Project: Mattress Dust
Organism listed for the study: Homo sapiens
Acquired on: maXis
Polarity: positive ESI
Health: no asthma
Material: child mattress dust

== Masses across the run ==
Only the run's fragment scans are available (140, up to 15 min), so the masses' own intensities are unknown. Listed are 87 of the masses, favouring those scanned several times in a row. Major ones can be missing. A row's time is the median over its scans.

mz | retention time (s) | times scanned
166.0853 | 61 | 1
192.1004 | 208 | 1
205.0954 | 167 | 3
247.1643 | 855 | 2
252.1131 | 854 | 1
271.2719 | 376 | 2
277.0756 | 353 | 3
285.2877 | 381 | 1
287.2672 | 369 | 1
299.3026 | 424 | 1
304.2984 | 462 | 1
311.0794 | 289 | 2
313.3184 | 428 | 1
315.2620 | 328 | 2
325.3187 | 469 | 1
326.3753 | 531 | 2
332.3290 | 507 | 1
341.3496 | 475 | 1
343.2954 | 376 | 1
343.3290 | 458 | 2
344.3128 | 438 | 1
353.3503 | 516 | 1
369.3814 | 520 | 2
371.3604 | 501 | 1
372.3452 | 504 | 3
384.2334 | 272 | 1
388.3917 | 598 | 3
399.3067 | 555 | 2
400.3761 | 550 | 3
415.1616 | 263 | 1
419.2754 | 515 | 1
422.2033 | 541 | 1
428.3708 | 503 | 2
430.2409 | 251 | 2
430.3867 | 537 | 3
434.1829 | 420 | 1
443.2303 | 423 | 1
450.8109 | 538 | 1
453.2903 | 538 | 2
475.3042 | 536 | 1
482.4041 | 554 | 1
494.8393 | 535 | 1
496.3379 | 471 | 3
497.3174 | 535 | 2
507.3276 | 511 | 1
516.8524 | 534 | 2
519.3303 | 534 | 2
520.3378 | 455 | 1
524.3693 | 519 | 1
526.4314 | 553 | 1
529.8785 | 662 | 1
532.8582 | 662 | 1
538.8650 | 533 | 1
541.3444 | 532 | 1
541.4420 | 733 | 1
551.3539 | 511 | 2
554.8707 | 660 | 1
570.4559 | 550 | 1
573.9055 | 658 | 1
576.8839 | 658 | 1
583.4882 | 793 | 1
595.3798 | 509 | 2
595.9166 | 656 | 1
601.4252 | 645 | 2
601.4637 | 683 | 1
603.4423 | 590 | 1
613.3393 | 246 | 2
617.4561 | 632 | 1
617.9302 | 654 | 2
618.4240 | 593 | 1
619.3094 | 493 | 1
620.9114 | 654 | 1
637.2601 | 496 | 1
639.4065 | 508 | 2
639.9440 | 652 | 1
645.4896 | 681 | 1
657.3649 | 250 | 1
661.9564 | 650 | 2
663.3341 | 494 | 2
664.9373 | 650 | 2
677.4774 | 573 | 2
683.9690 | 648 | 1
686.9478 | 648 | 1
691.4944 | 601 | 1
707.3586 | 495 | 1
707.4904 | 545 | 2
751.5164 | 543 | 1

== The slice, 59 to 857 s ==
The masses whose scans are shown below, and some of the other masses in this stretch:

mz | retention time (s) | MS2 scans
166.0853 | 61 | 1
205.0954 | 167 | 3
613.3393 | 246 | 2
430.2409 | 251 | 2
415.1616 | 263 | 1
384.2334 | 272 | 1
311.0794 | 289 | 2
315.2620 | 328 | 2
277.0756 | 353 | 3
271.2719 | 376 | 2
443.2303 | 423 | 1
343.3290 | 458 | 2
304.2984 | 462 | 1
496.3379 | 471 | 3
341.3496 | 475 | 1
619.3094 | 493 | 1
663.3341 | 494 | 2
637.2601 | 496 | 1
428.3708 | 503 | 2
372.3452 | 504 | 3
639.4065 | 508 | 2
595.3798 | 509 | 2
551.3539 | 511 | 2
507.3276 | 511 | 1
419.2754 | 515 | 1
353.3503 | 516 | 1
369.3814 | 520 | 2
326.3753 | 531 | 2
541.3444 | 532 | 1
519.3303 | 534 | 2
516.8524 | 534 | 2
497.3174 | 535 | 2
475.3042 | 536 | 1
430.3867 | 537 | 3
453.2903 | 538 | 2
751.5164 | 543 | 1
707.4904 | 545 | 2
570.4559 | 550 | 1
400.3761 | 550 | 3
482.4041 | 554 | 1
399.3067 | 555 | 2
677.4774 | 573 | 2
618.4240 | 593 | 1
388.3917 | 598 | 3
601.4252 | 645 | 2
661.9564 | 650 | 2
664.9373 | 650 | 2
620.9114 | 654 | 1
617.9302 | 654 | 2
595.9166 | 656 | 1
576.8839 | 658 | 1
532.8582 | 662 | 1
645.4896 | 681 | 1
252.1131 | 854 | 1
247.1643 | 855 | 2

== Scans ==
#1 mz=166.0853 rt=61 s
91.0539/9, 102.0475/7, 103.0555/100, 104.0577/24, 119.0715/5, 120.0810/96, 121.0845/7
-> [M+H]+ of C9H11NO2; best candidate, uncertain: Phenylalanine, NC(Cc1ccccc1)C(=O)O. Confidence 0.67.
Fragment ions:
- 91.0539: C7H7+
- 103.0555: C8H7+
- 120.0810: C8H10N+
Possible structures for C9H11NO2 [M+H]+ (probability):
- 0.67 Phenylalanine, NC(Cc1ccccc1)C(=O)O
- 0.33 something else

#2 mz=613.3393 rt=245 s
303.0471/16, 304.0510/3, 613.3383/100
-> [M+Na]+ of C26H54O14; best candidate, uncertain: HO-PEG13-OH, OCCOCCOCCOCCOCCOCCOCCOCCOCCOCCOCCOCCOCCO. Confidence 0.69. Class: Organooxygen compounds. This ion alone may not settle the call.

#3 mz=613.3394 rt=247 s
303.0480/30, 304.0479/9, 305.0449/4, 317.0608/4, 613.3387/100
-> [M+Na]+ of C26H54O14; best candidate, uncertain: HO-PEG13-OH, OCCOCCOCCOCCOCCOCCOCCOCCOCCOCCOCCOCCOCCO. This ion alone may not settle the call. Confidence 0.68.

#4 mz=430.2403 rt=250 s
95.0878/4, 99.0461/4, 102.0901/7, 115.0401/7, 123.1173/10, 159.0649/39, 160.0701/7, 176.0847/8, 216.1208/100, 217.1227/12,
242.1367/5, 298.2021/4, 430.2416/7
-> Likely COC(=O)CCC(=O)OCCN1C(C)(C)CC(OC(=O)CCC(=O)OC)CC1(C)C (C21H35NO8, [M+H]+). Confidence 0.78.
Fragment ions:
- 102.0901: C5H12NO+
- 115.0401: C5H7O3+ (piece *C(=O)CCC(=O)OC)
- 123.1173: C9H15+
- 159.0649: C7H11O4+ (piece *CCOC(=O)CCC(=O)OC)
- 216.1208: C10H18NO4+
- 242.1367: C12H20NO4+
- 298.2021: C16H28NO4+
- 430.2416: C21H36NO8+ (precursor)
Possible structures for C21H35NO8 [M+H]+ (probability):
- 0.78 COC(=O)CCC(=O)OCCN1C(C)(C)CC(OC(=O)CCC(=O)OC)CC1(C)C
- 0.22 something else

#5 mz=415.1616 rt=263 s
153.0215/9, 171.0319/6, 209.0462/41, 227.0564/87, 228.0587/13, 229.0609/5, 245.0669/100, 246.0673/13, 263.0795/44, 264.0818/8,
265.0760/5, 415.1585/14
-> Tentatively Noscapine, COc1ccc2c(c1OC)C(=O)OC2C1c2c(cc3c(c2OC)OCO3)CCN1C or a related isomer (C22H23NO7, [M+H]+). The selected precursor is its M+1 isotope peak. Confidence 0.57.

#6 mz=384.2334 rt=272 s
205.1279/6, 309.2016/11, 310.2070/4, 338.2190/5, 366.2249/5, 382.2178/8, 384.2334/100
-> Ion formula probably C18H35NNaO6+. This scan alone may not settle the call.

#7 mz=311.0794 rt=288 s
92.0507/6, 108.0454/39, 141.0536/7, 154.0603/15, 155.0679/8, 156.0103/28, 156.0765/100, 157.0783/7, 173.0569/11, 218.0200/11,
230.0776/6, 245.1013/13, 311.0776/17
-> Likely Sulfadimethoxine, COc1cc(NS(=O)(=O)c2ccc(N)cc2)nc(OC)n1 (C12H14N4O4S, [M+H]+). Confidence 0.78. Class: Benzene and substituted derivatives.
Fragment ions:
- 92.0507: C6H6N+ (piece *c1ccc(N)cc1)
- 108.0454: C6H6NO+
- 141.0536: C7H9O3+
- 154.0603: C6H8N3O2+ (piece *Nc1cc(OC)nc(OC)n1)
- 156.0103: C6H6NO2S+ (piece *S(=O)(=O)c1ccc(N)cc1)
- 156.0765: C6H10N3O2+ (piece *Nc1cc(OC)nc(OC)n1)
- 173.0569: C6H9N2O4+
- 245.1013: C12H13N4O2+
- 311.0776: C12H15N4O4S+ (precursor)
Possible structures for C12H14N4O4S [M+H]+ (probability):
- 0.78 Sulfadimethoxine, COc1cc(NS(=O)(=O)c2ccc(N)cc2)nc(OC)n1
- 0.09 sulphamoprine, COc1cc(OC)nc(NS(=O)(=O)c2ccc(N)cc2)n1
- 0.05 Sulfadoxine, COc1ncnc(NS(=O)(=O)c2ccc(N)cc2)c1OC
- 0.08 something else

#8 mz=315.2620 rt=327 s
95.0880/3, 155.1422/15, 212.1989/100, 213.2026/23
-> [M+H]+ of C17H34N2O3; best candidate, uncertain: 2-[3-(decanoylamino)propyl-dimethylazaniumyl]acetate, CCCCCCCCCC(=O)NCCC[N+](C)(C)CC(=O)[O-]. Confidence 0.54.
Fragment ions:
- 155.1422: C10H19O+
- 212.1989: C13H26NO+
Possible structures for C17H34N2O3 [M+H]+ (probability):
- 0.54 2-[3-(decanoylamino)propyl-dimethylazaniumyl]acetate, CCCCCCCCCC(=O)NCCC[N+](C)(C)CC(=O)[O-]
- 0.46 something else

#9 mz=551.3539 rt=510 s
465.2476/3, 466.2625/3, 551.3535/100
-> The ion is C29H52NaO8+. This scan alone may not settle the call.

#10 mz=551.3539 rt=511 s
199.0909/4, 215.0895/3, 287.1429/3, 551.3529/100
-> Ion formula probably C31H51O8+. This scan alone may not settle the call. Confidence 0.82.
Fragment ions:
- 215.0895: C10H15O5+
- 287.1429: C21H19O+
- 551.3529: C31H51O8+ (precursor)

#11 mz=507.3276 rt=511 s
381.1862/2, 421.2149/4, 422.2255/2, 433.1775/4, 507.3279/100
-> Ion formula probably C29H47O7+. This scan alone may not settle the call.

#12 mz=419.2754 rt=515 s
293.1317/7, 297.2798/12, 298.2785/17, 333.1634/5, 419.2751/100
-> Ion formula probably C23H40NaO5+. This ion alone may not settle the call.

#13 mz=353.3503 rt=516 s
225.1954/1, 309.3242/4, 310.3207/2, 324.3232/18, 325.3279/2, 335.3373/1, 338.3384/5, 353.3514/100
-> Likely formula C22H44N2O ([M+H]+, ion C22H45N2O+). Confidence 0.77.
Fragment ions:
- 225.1954: C13H25N2O+
- 309.3242: C20H41N2+
- 324.3232: C21H42NO+
- 353.3514: C22H45N2O+ (precursor)
Possible structures (probability):
- 0.43 2-(2-heptadecyl-4,5-dihydroimidazol-1-yl)ethanol, CCCCCCCCCCCCCCCCCC1=NCCN1CCO as [M+H]+
- 0.04 CCCCCCCCCCCCCCCC1=NCC[N+]1(CC)CCO as [M]+
- 0.53 something else

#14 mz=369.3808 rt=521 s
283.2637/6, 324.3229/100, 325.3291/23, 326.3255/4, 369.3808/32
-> [M+H]+ of C23H48N2O; probably Stearamidopropyl dimethylamine, CCCCCCCCCCCCCCCCCC(=O)NCCCN(C)C or a near isomer. Confidence 0.80.
Fragment ions:
- 324.3229: C21H42NO+
- 369.3808: C23H49N2O+ (precursor)

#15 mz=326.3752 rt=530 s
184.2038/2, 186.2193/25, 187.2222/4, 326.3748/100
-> The ion is C22H48N+. This scan alone may not settle the call.

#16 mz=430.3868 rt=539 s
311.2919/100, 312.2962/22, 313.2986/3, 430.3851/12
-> Tentatively bis(2-hydroxyethyl)-methyl-(2-octadecanoyloxyethyl)azanium, CCCCCCCCCCCCCCCCCC(=O)OCC[N+](C)(CCO)CCO or a related isomer (C25H52NO4, [M]+). Confidence 0.62.
Fragment ions:
- 311.2919: C20H39O2+
- 430.3851: C25H52NO4+ (precursor)

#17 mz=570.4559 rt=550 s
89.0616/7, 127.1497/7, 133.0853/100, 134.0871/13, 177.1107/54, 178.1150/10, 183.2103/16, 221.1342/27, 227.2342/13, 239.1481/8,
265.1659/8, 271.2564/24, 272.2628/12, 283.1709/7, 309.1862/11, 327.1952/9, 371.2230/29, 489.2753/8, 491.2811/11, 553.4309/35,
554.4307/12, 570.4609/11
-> Likely formula C29H60O9 ([M+NH4]+, ion C29H64NO9+). Confidence 0.88. Class: Organooxygen compounds.
Fragment ions:
- 127.1497: C9H19+
- 133.0853: C6H13O3+
- 177.1107: C8H17O4+
- 183.2103: C13H27+
- 221.1342: C17H17+
- 227.2342: C15H31O+
- 239.1481: C10H23O6+
- 265.1659: C12H25O6+
- 371.2230: C16H35O9+
- 553.4309: C29H61O9+
- 554.4307: C28H60NO9+
- 570.4609: C29H64NO9+ (precursor)
Possible structures for C29H60O9 [M+NH4]+ (probability):
- 0.32 CCCCCCCCCCCCCOCCOCCOCCOCCOCCOCCOCCOCCO
- 0.07 CC(C)CCCCCCCCCCOCCOCCOCCOCCOCCOCCOCCOCCO
- 0.61 something else

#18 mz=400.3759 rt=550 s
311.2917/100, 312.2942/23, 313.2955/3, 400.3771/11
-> Tentatively 2-hydroxyethyl-dimethyl-(2-octadecanoyloxyethyl)azanium, CCCCCCCCCCCCCCCCCC(=O)OCC[N+](C)(C)CCO or a related isomer (C24H50NO3, [M]+). Confidence 0.59.
Fragment ions:
- 311.2917: C20H39O2+
- 400.3771: C24H50NO3+ (precursor)

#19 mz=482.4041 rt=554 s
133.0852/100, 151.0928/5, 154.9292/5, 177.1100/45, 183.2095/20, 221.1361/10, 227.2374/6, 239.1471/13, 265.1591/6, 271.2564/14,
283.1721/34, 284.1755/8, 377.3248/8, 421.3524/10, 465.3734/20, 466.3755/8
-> Likely formula C25H52O7 ([M+NH4]+, ion C25H56NO7+). Confidence 0.85.
Fragment ions:
- 183.2095: C13H27+
- 227.2374: C15H31O+
- 239.1471: C10H23O6+
- 283.1721: C12H27O7+
- 377.3248: C21H45O5+
- 421.3524: C23H49O6+
- 465.3734: C25H53O7+
Possible structures for C25H52O7 [M+NH4]+ (probability):
- 0.24 CCCCCCCCCCCCCOCCOCCOCCOCCOCCOCCO
- 0.08 CCCCCCCCCCCC(C)OCCOCCOCCOCCOCCOCCO (in silico)
- 0.68 something else

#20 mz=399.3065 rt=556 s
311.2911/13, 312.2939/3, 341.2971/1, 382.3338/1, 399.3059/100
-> Tentatively 2-[2-[2-(2-tridecan-7-yloxyethoxy)ethoxy]ethoxy]ethanol, CCCCCCC(CCCCCC)OCCOCCOCCOCCO or a related isomer (C21H44O5, [M+Na]+). Confidence 0.52. Class: Organooxygen compounds. This ion alone may not settle the call.
Fragment ions:
- 311.2911: C20H39O2+
- 399.3059: C21H44NaO5+ (precursor)

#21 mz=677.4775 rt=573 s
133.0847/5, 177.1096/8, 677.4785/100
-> The ion is C34H70NaO11+. This ion alone may not settle the call.

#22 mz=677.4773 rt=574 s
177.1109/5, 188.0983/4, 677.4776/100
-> Tentatively CCCCCCCCCCCCCCOCCOCCOCCOCCOCCOCCOCCOCCOCCOCCO or a related isomer (C34H70O11, [M+Na]+). This ion alone may not settle the call. Confidence 0.50.
Fragment ions:
- 177.1109: C8H17O4+
- 677.4776: C34H70NaO11+ (precursor)

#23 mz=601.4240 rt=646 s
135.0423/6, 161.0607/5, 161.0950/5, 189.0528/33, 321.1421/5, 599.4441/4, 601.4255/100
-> Ranked ion formulas (unconfirmed): C33H62O7P+ 0.27. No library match.

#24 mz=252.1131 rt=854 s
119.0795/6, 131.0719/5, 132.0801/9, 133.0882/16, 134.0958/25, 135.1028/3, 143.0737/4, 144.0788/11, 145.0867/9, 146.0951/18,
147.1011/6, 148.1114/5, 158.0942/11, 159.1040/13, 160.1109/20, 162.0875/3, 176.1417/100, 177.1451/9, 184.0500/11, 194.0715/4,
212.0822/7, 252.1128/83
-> Mass differences fit C5H8 to 184.0500. Fragments with one fitting formula: 119.0795 C4H11N2O2+. Ranked ion formulas (unconfirmed): C14H19ClNO+ 0.08. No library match.

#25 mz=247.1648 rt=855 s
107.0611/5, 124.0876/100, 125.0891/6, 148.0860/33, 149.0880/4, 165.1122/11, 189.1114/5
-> Ion formula probably C12H19N6+. Confidence 0.74.
Fragment ions:
- 107.0611: C6H7N2+
- 124.0876: C6H10N3+
- 148.0860: C8H10N3+
- 165.1122: C8H13N4+
- 189.1114: C10H13N4+

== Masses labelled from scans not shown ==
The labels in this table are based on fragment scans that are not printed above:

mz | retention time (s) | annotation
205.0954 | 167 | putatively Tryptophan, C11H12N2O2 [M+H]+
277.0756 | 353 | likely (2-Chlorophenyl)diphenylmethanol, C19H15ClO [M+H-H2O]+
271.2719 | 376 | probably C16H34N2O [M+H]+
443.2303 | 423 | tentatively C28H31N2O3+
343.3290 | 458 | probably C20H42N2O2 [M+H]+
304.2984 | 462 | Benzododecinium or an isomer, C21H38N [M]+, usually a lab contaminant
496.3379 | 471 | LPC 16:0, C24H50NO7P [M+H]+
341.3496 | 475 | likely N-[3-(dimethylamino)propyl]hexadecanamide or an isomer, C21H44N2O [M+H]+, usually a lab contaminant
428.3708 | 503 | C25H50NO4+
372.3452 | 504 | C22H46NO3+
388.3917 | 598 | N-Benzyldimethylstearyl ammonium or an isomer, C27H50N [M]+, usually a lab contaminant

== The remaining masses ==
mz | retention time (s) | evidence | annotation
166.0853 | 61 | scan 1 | tentatively Phenylalanine, C9H11NO2 [M+H]+
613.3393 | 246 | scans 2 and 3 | tentatively HO-PEG13-OH, C26H54O14 [M+Na]+, usually a lab contaminant
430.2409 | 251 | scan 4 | likely COC(=O)CCC(=O)OCCN1C(C)(C)CC(OC(=O)CCC(=O)OC)CC1(C)C, C21H35NO8 [M+H]+, usually a lab contaminant
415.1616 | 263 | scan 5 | perhaps an isotope peak of C22H24NO7+
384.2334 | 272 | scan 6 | tentatively C18H35NNaO6+
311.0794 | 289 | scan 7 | likely Sulfadimethoxine, C12H14N4O4S [M+H]+, often an added standard
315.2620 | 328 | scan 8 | tentatively 2-[3-(decanoylamino)propyl-dimethylazaniumyl]acetate, C17H34N2O3 [M+H]+, usually a lab contaminant
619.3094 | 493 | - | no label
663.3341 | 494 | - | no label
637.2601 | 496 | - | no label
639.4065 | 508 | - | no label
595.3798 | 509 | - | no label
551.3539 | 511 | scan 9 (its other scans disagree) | probably C29H52NaO8+
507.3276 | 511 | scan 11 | tentatively C29H47O7+
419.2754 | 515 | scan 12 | tentatively C23H40NaO5+
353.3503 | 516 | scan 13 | probably C22H44N2O [M+H]+
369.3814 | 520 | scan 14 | likely Stearamidopropyl dimethylamine or an isomer, C23H48N2O [M+H]+, usually a lab contaminant
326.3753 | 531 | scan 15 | probably C22H48N+
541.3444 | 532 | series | likely an ethoxylated polymer, one of a series 44.026 Da apart in neutral mass
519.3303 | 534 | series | likely an ethoxylated polymer, one of a series 44.026 Da apart in neutral mass
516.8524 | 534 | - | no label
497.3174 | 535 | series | likely an ethoxylated polymer, one of a series 44.026 Da apart in neutral mass
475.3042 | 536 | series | likely an ethoxylated polymer, one of a series 44.026 Da apart in neutral mass
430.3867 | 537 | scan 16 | tentatively bis(2-hydroxyethyl)-methyl-(2-octadecanoyloxyethyl)azanium or an isomer, C25H52NO4 [M]+, usually a lab contaminant
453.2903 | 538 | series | likely an ethoxylated polymer, one of a series 44.026 Da apart in neutral mass
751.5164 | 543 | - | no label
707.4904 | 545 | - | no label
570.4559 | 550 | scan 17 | probably C29H60O9 [M+NH4]+
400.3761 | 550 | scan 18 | tentatively 2-hydroxyethyl-dimethyl-(2-octadecanoyloxyethyl)azanium or an isomer, C24H50NO3 [M]+, usually a lab contaminant
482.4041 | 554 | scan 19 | probably C25H52O7 [M+NH4]+
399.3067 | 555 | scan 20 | tentatively 2-[2-[2-(2-tridecan-7-yloxyethoxy)ethoxy]ethoxy]ethanol or an isomer, C21H44O5 [M+Na]+, usually a lab contaminant
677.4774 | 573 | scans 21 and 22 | tentatively CCCCCCCCCCCCCCOCCOCCOCCOCCOCCOCCOCCOCCOCCOCCO or an isomer, C34H70O11 [M+Na]+, usually a lab contaminant
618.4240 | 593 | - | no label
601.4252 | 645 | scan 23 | no label
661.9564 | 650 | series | likely an ethoxylated polymer, one of a series 44.026 Da apart in neutral mass
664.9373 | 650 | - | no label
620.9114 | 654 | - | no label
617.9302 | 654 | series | likely an ethoxylated polymer, one of a series 44.026 Da apart in neutral mass
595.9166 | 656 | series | likely an ethoxylated polymer, one of a series 44.026 Da apart in neutral mass
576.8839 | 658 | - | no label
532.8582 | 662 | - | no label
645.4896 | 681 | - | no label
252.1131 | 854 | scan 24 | no label
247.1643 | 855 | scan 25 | tentatively C12H19N6+